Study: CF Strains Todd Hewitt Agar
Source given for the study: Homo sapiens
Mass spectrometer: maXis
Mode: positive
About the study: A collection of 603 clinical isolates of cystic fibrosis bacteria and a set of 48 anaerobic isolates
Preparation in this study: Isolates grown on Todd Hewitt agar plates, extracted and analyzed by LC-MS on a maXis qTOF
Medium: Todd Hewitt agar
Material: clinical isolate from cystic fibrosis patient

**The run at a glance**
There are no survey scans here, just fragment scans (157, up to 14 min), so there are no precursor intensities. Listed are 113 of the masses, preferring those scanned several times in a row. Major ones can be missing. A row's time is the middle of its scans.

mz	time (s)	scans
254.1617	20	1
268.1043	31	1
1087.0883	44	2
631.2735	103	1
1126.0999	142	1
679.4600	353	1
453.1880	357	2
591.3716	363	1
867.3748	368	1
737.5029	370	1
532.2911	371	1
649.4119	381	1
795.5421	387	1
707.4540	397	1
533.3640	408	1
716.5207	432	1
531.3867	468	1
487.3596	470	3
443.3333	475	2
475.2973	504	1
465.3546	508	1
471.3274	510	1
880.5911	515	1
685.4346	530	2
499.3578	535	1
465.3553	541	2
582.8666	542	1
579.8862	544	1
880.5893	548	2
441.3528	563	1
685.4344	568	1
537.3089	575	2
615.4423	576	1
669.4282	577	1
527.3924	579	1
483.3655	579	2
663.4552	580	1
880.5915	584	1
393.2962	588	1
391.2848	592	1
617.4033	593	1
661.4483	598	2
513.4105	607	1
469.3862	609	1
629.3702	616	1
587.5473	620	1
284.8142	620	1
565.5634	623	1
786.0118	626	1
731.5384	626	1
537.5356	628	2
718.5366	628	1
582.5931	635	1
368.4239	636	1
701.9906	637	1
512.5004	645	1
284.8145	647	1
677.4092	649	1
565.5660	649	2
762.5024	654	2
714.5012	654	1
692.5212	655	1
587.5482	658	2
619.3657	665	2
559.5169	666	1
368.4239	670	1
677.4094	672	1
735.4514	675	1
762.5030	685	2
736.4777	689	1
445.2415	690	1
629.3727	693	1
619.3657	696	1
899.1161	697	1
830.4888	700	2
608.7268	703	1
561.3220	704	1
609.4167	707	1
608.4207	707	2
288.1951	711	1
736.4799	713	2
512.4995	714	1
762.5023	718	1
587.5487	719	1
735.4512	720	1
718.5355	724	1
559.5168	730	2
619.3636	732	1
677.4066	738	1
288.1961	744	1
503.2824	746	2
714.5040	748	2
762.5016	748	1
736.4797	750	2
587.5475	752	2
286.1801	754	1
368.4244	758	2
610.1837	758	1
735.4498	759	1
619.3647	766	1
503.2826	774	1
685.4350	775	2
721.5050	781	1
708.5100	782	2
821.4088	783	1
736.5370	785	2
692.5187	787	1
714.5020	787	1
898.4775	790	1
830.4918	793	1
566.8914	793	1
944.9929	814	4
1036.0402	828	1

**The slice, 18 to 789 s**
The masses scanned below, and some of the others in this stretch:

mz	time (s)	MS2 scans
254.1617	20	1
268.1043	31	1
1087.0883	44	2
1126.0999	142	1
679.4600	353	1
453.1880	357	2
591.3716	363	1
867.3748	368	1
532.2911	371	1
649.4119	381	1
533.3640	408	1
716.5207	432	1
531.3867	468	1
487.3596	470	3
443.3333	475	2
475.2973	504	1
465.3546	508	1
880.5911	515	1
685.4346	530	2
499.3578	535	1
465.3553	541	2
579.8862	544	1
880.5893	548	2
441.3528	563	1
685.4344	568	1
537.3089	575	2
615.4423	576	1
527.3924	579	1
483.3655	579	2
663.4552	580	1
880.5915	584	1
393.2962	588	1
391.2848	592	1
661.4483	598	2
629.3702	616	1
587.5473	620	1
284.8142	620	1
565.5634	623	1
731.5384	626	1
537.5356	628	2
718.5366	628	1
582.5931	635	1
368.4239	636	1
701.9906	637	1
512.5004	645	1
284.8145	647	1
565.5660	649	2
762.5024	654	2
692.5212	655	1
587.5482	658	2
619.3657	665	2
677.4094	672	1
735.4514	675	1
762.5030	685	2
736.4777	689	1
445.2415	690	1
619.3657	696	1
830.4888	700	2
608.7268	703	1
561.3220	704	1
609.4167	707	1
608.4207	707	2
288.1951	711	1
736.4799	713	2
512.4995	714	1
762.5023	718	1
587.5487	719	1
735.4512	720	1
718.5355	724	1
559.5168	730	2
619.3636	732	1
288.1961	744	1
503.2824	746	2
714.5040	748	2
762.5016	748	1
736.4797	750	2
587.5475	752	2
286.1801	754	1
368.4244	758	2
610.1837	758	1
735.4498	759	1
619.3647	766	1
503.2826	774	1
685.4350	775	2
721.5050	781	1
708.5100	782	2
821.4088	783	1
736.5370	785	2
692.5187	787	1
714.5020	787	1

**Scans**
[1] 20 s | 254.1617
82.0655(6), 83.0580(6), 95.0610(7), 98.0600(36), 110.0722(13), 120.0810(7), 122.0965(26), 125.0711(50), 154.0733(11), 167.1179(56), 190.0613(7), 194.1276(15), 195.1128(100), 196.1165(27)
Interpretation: [M+H]+ of C11H19N5O2; a weak lead is Verpacamide A, NC(N)=NCCCC1NC(=O)C2CCCN2C1=O or something close to it. Estimated probability 0.63.

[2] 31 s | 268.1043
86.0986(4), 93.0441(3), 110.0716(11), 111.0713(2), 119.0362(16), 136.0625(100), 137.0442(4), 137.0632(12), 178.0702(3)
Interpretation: [M+H]+ of C10H13N5O4, probably Adenosine, Nc1ncnc2c1ncn2C1OC(CO)C(O)C1O. Estimated probability 0.88. Likely class: Purine nucleosides.
Chance of each structure for C10H13N5O4 [M+H]+: Adenosine, Nc1ncnc2c1ncn2C1OC(CO)C(O)C1O, p=0.88 | other, p=0.12

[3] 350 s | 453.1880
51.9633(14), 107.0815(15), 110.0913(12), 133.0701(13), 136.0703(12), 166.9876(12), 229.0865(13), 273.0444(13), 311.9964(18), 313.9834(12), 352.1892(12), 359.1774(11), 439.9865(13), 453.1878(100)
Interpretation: Tentative composition C24H30NaO7+. This ion alone may not settle the call.

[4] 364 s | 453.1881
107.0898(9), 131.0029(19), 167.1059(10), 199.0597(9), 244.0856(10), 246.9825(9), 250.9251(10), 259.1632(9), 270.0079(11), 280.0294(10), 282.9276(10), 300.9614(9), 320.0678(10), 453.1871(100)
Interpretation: Tentative composition C24H30NaO7+. This ion alone may not settle the call.

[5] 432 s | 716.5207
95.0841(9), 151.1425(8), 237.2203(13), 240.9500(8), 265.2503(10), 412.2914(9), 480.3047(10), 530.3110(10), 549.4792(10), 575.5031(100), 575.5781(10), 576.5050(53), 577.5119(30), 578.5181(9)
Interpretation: Lipid: PE 34:2 (C39H74NO8P, [M+H]+).

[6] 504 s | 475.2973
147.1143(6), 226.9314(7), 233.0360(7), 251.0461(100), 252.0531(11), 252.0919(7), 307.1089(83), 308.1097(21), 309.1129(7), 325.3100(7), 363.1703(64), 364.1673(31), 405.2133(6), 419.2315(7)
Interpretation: Ion C28H44O4P+, likely [M+H]+ of C28H43O4P; structure open. Estimated probability 0.86. Likely class: Organic phosphoric acids and derivatives.

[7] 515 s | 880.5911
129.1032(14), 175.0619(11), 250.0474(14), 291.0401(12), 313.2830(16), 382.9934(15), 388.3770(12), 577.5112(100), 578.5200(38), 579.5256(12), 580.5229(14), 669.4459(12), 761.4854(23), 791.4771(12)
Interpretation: Ion C45H87NO13P+, likely [M+NH4]+ of C45H83O13P; structure open. Estimated probability 0.74. Likely class: Glycerophospholipids.

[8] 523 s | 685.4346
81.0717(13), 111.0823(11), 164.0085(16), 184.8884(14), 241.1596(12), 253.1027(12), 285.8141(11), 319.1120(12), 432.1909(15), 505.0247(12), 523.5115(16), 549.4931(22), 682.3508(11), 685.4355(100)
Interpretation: Composition C42H63NaO4P+; not identified further. This ion alone may not settle the call.

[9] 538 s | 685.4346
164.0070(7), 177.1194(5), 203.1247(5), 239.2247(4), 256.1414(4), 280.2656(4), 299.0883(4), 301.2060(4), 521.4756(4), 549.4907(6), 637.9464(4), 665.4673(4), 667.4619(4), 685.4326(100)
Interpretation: Composition C42H63NaO4P+; not identified further. This ion alone may not settle the call.

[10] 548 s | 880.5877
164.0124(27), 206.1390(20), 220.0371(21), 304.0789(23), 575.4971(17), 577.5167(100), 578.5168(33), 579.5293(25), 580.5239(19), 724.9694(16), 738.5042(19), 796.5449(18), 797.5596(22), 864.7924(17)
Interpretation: Tentative composition C45H87NO13P+. Estimated probability 0.57.

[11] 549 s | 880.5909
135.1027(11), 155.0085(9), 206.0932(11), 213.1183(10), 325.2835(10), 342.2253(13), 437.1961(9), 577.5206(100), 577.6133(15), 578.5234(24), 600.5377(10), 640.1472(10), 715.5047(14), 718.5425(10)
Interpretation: Ion C45H87NO13P+, likely [M+H]+ of C45H86NO13P; structure open. Estimated probability 0.97. Likely class: Glycerophospholipids.
Chance of each structure for C45H86NO13P [M+H]+: CCCCCCCCC=CCCCCCCCC(=O)OC(COC(=O)CCCCCCCCCCCCCCC)COP(=O)(O)OCCNCC1(O)OCC(O)C(O)C1O, p=0.26 | CCCCCCCCC=CCCCCCCCC(=O)OC(COC(=O)CCCCCCCCCCCCCCC)COP(=O)(O)OCCNC1OC(CO)C(O)C(O)C1O, p=0.17 | other, p=0.57

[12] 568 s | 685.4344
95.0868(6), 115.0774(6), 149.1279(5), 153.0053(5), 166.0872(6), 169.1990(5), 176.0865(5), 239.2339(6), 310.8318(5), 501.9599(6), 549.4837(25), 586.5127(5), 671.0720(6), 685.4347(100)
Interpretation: Composition C42H63NaO4P+; not identified further. This ion alone may not settle the call.

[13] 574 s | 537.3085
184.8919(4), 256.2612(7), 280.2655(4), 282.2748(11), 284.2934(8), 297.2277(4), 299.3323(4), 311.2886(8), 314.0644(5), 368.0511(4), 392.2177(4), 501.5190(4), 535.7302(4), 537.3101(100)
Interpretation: Tentative composition C31H47NaO4P+. This ion alone may not settle the call.

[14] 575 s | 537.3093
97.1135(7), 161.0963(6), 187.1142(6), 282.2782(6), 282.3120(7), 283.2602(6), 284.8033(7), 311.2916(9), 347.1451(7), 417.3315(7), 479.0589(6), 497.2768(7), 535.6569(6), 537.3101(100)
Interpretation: Tentative composition C31H47NaO4P+. This ion alone may not settle the call.

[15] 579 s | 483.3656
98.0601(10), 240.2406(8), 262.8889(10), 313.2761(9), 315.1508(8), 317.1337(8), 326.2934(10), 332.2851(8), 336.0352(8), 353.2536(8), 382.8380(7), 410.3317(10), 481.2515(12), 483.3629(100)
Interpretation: Tentative composition C26H52NaO6+. This ion alone may not settle the call.

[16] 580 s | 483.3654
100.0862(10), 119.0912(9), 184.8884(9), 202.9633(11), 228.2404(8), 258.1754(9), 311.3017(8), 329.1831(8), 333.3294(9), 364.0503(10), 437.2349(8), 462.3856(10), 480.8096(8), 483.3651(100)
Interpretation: Tentative composition C26H52NaO6+. This ion alone may not settle the call.

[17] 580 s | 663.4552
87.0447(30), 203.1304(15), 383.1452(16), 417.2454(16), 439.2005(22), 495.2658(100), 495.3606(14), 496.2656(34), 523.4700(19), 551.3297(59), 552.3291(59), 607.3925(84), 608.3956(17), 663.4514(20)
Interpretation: Ion C42H64O4P+, likely [M+H]+ of C42H63O4P; structure open.

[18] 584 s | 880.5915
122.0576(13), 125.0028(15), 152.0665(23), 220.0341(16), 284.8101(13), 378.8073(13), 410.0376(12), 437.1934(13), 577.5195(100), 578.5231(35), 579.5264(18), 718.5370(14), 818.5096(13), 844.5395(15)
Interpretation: Tentative composition C45H87NO13P+. Estimated probability 0.60.

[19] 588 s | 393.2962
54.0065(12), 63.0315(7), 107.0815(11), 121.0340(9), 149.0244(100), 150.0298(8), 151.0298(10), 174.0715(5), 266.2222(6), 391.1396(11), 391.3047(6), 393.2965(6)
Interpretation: Composition C22H42NaO4+; not identified further. This scan alone may not settle the call.

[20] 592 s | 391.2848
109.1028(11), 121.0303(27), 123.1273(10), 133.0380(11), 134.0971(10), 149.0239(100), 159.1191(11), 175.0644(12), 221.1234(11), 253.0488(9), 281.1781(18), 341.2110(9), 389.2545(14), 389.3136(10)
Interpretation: Ion C24H39O4+, likely [M+H]+ of C24H38O4; structure open.

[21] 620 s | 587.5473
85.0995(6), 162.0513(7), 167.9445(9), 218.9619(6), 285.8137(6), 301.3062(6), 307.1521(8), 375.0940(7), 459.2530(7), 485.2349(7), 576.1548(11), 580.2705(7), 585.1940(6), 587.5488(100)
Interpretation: Tentative composition C36H72N2NaO2+. This ion alone may not settle the call.

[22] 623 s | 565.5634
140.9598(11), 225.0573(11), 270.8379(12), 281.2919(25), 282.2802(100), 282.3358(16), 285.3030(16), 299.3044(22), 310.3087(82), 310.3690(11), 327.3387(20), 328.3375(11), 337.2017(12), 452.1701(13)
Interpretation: [M+H]+ of C36H72N2O2; a weak lead is N-[2-(hexadecanoylamino)ethyl]octadecanamide, CCCCCCCCCCCCCCCCCC(=O)NCCNC(=O)CCCCCCCCCCCCCCC or something close to it. This scan alone may not settle the call. Estimated probability 0.69.

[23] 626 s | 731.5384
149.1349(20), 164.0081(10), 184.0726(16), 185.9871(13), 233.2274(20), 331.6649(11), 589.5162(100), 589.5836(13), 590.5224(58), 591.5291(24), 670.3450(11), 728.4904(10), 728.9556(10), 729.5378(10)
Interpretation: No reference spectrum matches. No confident formula.

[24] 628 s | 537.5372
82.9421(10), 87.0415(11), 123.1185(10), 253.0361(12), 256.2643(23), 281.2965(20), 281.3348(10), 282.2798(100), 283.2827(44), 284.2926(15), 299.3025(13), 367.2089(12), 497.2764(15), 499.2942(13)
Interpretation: Tentative composition C34H69N2O2+. This scan alone may not settle the call. Estimated probability 0.84.
Chance of each structure for C34H68N2O2 [M+H]+: N-[2-(hexadecanoylamino)ethyl]hexadecanamide, CCCCCCCCCCCCCCCC(=O)NCCNC(=O)CCCCCCCCCCCCCCC, p=0.15 | 2-hexyl-N-[2-(2-hexyldecanoylamino)ethyl]decanamide, CCCCCCCCC(CCCCCC)C(=O)NCCNC(=O)C(CCCCCC)CCCCCCCC, p=0.03 | other, p=0.82

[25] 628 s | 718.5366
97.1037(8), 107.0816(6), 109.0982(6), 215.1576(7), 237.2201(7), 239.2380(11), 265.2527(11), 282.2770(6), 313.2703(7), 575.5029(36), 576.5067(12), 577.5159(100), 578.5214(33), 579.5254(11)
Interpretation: Level 3: PE 34:1 | C39H76NO8P | [M+H]+. Sum composition; the individual chains are not resolved.

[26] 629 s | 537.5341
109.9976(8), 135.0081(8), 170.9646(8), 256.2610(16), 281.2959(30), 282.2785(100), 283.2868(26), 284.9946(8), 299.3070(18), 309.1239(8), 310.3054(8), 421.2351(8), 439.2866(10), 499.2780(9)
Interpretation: Tentative composition C34H69N2O2+. Estimated probability 0.57.
Chance of each structure for C34H68N2O2 [M+H]+: N-[2-(hexadecanoylamino)ethyl]hexadecanamide, CCCCCCCCCCCCCCCC(=O)NCCNC(=O)CCCCCCCCCCCCCCC, p=0.20 | 2-hexyl-N-[2-(2-hexyldecanoylamino)ethyl]decanamide, CCCCCCCCC(CCCCCC)C(=O)NCCNC(=O)C(CCCCCC)CCCCCCCC, p=0.03 | other, p=0.77

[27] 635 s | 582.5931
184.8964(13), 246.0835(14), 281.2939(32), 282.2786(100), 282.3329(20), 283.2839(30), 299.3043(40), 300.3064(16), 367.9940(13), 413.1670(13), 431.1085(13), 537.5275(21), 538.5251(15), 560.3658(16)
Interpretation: Composition C36H76N3O2+; not identified further. This ion alone may not settle the call. Much of the strong signal is not assigned to this ion.

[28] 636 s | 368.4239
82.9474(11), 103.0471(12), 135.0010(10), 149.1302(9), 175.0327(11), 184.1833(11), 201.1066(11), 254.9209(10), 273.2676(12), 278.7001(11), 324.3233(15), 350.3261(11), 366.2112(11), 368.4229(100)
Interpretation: Tentative composition C25H54N+. This scan alone may not settle the call. Much of the strong signal is not assigned to this ion.

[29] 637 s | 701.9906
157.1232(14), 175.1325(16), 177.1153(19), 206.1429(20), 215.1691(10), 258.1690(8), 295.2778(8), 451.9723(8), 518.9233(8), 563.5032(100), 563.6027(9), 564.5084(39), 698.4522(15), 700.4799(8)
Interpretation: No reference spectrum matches. No confident formula. Small ions: 157.1232 C9H17O2+.

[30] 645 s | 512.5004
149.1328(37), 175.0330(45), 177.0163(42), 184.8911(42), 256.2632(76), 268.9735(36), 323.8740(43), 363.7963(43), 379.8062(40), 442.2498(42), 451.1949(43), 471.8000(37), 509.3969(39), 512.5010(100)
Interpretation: Tentative composition C32H66NO3+. This scan alone may not settle the call. Much of the strong signal is not assigned to this ion.

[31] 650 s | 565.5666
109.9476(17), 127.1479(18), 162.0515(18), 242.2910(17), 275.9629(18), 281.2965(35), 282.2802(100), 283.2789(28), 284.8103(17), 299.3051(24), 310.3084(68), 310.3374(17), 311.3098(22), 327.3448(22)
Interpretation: Tentative composition C36H73N2O2+. Much of the strong signal is not assigned to this ion.

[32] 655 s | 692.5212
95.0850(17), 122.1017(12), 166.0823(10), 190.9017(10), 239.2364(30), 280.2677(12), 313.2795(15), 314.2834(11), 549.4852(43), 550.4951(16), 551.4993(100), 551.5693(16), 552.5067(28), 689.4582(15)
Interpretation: [M+H]+ of PE 32:0, C37H74NO8P (rule-based lipid annotation).

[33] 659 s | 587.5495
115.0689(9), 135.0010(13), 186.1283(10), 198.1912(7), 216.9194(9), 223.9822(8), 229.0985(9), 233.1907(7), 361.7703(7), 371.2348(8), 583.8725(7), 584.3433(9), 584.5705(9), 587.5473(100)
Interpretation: Tentative composition C36H72N2NaO2+. This ion alone may not settle the call.

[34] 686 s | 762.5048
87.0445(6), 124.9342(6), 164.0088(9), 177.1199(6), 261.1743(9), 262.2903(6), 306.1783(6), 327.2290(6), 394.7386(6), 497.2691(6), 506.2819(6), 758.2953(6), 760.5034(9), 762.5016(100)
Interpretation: Tentatively the lipid PE 36:4 (C41H74NO8P, [M+Na]+). Estimated probability 0.57.

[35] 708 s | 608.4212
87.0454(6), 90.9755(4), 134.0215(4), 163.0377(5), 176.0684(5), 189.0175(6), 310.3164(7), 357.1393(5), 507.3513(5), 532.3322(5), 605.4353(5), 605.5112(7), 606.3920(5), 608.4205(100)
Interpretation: Tentative composition C38H55N3NaO2+. This ion alone may not settle the call.

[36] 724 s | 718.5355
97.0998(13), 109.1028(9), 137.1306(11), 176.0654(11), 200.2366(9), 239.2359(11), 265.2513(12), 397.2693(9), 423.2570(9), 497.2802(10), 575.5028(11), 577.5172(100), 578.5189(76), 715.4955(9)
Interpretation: PE 34:1, C39H76NO8P, [M+H]+; phosphatidylethanolamine by its class-specific fragments.

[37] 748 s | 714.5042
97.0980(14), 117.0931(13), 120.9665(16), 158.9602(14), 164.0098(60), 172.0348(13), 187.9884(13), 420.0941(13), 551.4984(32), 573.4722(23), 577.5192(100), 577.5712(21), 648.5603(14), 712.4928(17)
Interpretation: Likely the lipid PE 32:0 (C37H74NO8P, [M+Na]+). Estimated probability 0.74.

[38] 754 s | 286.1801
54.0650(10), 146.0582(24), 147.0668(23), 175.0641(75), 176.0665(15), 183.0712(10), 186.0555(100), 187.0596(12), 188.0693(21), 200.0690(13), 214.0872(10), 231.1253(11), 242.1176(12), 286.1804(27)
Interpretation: Ion C18H24NO2+, likely [M+H]+ of C18H23NO2; structure open. Estimated probability 0.91. Likely class: Quinolines and derivatives.

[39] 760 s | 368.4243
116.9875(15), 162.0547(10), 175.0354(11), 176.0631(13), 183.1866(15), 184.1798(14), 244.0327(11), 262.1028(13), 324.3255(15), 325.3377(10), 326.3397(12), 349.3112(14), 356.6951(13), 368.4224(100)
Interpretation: Tentative composition C25H54N+. This scan alone may not settle the call. Much of the strong signal is not assigned to this ion.

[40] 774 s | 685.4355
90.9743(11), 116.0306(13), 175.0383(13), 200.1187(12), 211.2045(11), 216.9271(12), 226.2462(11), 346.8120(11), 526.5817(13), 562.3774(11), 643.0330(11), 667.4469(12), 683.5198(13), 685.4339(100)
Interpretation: Tentative composition C42H63NaO4P+. This ion alone may not settle the call.

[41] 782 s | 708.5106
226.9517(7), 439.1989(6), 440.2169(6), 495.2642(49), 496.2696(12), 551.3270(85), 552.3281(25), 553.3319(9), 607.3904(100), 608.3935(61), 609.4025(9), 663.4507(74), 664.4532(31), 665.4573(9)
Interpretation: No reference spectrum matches. Tentative formulas, best first: C37H76NO7P2+ 0.11. Neutral losses: C2H7N to 663.4507.

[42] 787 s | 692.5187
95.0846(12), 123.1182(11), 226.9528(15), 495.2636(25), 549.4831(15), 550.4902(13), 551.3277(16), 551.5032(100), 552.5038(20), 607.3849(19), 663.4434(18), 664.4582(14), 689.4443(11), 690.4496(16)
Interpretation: Level 3: PE 32:0 | C37H74NO8P | [M+H]+.

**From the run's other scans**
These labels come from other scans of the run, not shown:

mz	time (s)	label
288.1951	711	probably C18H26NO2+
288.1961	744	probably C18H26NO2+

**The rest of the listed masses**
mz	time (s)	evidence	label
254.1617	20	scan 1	tentatively Verpacamide A or an isomer, C11H19N5O2 [M+H]+
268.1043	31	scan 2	likely Adenosine, C10H13N5O4 [M+H]+
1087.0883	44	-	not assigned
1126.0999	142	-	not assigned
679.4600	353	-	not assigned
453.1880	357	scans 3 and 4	tentatively C24H30NaO7+
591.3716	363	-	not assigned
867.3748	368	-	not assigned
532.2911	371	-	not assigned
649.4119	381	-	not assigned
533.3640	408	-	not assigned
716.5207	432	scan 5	PE 34:2, C39H74NO8P [M+H]+
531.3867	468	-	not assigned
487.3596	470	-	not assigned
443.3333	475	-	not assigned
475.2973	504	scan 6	probably C28H43O4P [M+H]+
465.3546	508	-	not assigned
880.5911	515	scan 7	probably C45H83O13P [M+NH4]+
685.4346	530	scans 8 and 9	probably C42H63NaO4P+
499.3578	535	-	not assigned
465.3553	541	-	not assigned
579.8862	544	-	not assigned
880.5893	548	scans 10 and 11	probably C45H86NO13P [M+H]+
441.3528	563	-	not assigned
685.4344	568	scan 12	probably C42H63NaO4P+
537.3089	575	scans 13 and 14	tentatively C31H47NaO4P+
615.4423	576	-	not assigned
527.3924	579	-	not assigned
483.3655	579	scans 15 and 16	tentatively C26H52NaO6+
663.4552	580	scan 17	probably C42H63O4P [M+H]+
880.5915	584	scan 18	tentatively C45H87NO13P+
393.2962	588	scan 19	probably C22H42NaO4+
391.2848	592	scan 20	probably C24H38O4 [M+H]+
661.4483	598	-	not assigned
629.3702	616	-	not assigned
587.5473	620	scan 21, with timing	probably [M+Na]+ of the molecule that gives 565.5634 (tentatively N-[2-(hexadecanoylamino)ethyl]octadecanamide or an isomer), usually a lab contaminant
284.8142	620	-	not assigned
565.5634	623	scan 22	tentatively N-[2-(hexadecanoylamino)ethyl]octadecanamide or an isomer, C36H72N2O2 [M+H]+, usually a lab contaminant
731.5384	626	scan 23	not assigned
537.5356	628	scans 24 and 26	tentatively C34H69N2O2+
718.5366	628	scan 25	PE 34:1, C39H76NO8P [M+H]+
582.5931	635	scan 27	probably C36H76N3O2+ (the spectrum may be mixed)
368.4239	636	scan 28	tentatively C25H54N+ (the spectrum may be mixed)
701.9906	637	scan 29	not assigned
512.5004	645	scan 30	tentatively C32H66NO3+ (the spectrum may be mixed)
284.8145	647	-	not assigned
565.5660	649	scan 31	tentatively C36H73N2O2+ (the spectrum may be mixed)
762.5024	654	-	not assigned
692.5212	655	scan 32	PE 32:0, C37H74NO8P [M+H]+
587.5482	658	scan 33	tentatively C36H72N2NaO2+
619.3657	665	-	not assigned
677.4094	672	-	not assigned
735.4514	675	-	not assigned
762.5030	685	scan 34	tentatively PE 36:4, C41H74NO8P [M+Na]+
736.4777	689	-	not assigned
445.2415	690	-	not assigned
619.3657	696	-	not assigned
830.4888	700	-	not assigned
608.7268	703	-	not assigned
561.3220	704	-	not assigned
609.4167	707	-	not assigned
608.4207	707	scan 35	tentatively C38H55N3NaO2+
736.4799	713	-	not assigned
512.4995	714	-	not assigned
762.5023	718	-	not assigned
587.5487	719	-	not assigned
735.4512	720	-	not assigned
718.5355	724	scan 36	PE 34:1, C39H76NO8P [M+H]+
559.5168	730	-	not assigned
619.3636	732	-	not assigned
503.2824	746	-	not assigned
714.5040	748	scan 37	likely PE 32:0, C37H74NO8P [M+Na]+
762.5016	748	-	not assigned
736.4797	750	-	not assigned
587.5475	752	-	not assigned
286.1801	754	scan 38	probably C18H23NO2 [M+H]+
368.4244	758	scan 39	tentatively C25H54N+ (the spectrum may be mixed)
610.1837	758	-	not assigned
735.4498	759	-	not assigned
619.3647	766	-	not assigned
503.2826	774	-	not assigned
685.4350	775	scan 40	tentatively C42H63NaO4P+
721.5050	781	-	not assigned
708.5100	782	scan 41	not assigned
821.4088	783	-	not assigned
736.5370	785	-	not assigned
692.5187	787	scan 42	PE 32:0, C37H74NO8P [M+H]+
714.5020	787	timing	probably [M+Na]+ of the molecule that gives 692.5187 (PE 32:0)

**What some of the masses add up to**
- At 623 s, 2 masses probably come from one molecule, tentatively N-[2-(hexadecanoylamino)ethyl]octadecanamide or an isomer (C36H72N2O2), usually a lab contaminant: 565.5634 [M+H]+ and 587.5473 [M+Na]+.
- At 787 s, 2 masses probably come from one molecule, PE 32:0 (C37H74NO8P): 692.5187 [M+H]+ and 714.5020 [M+Na]+.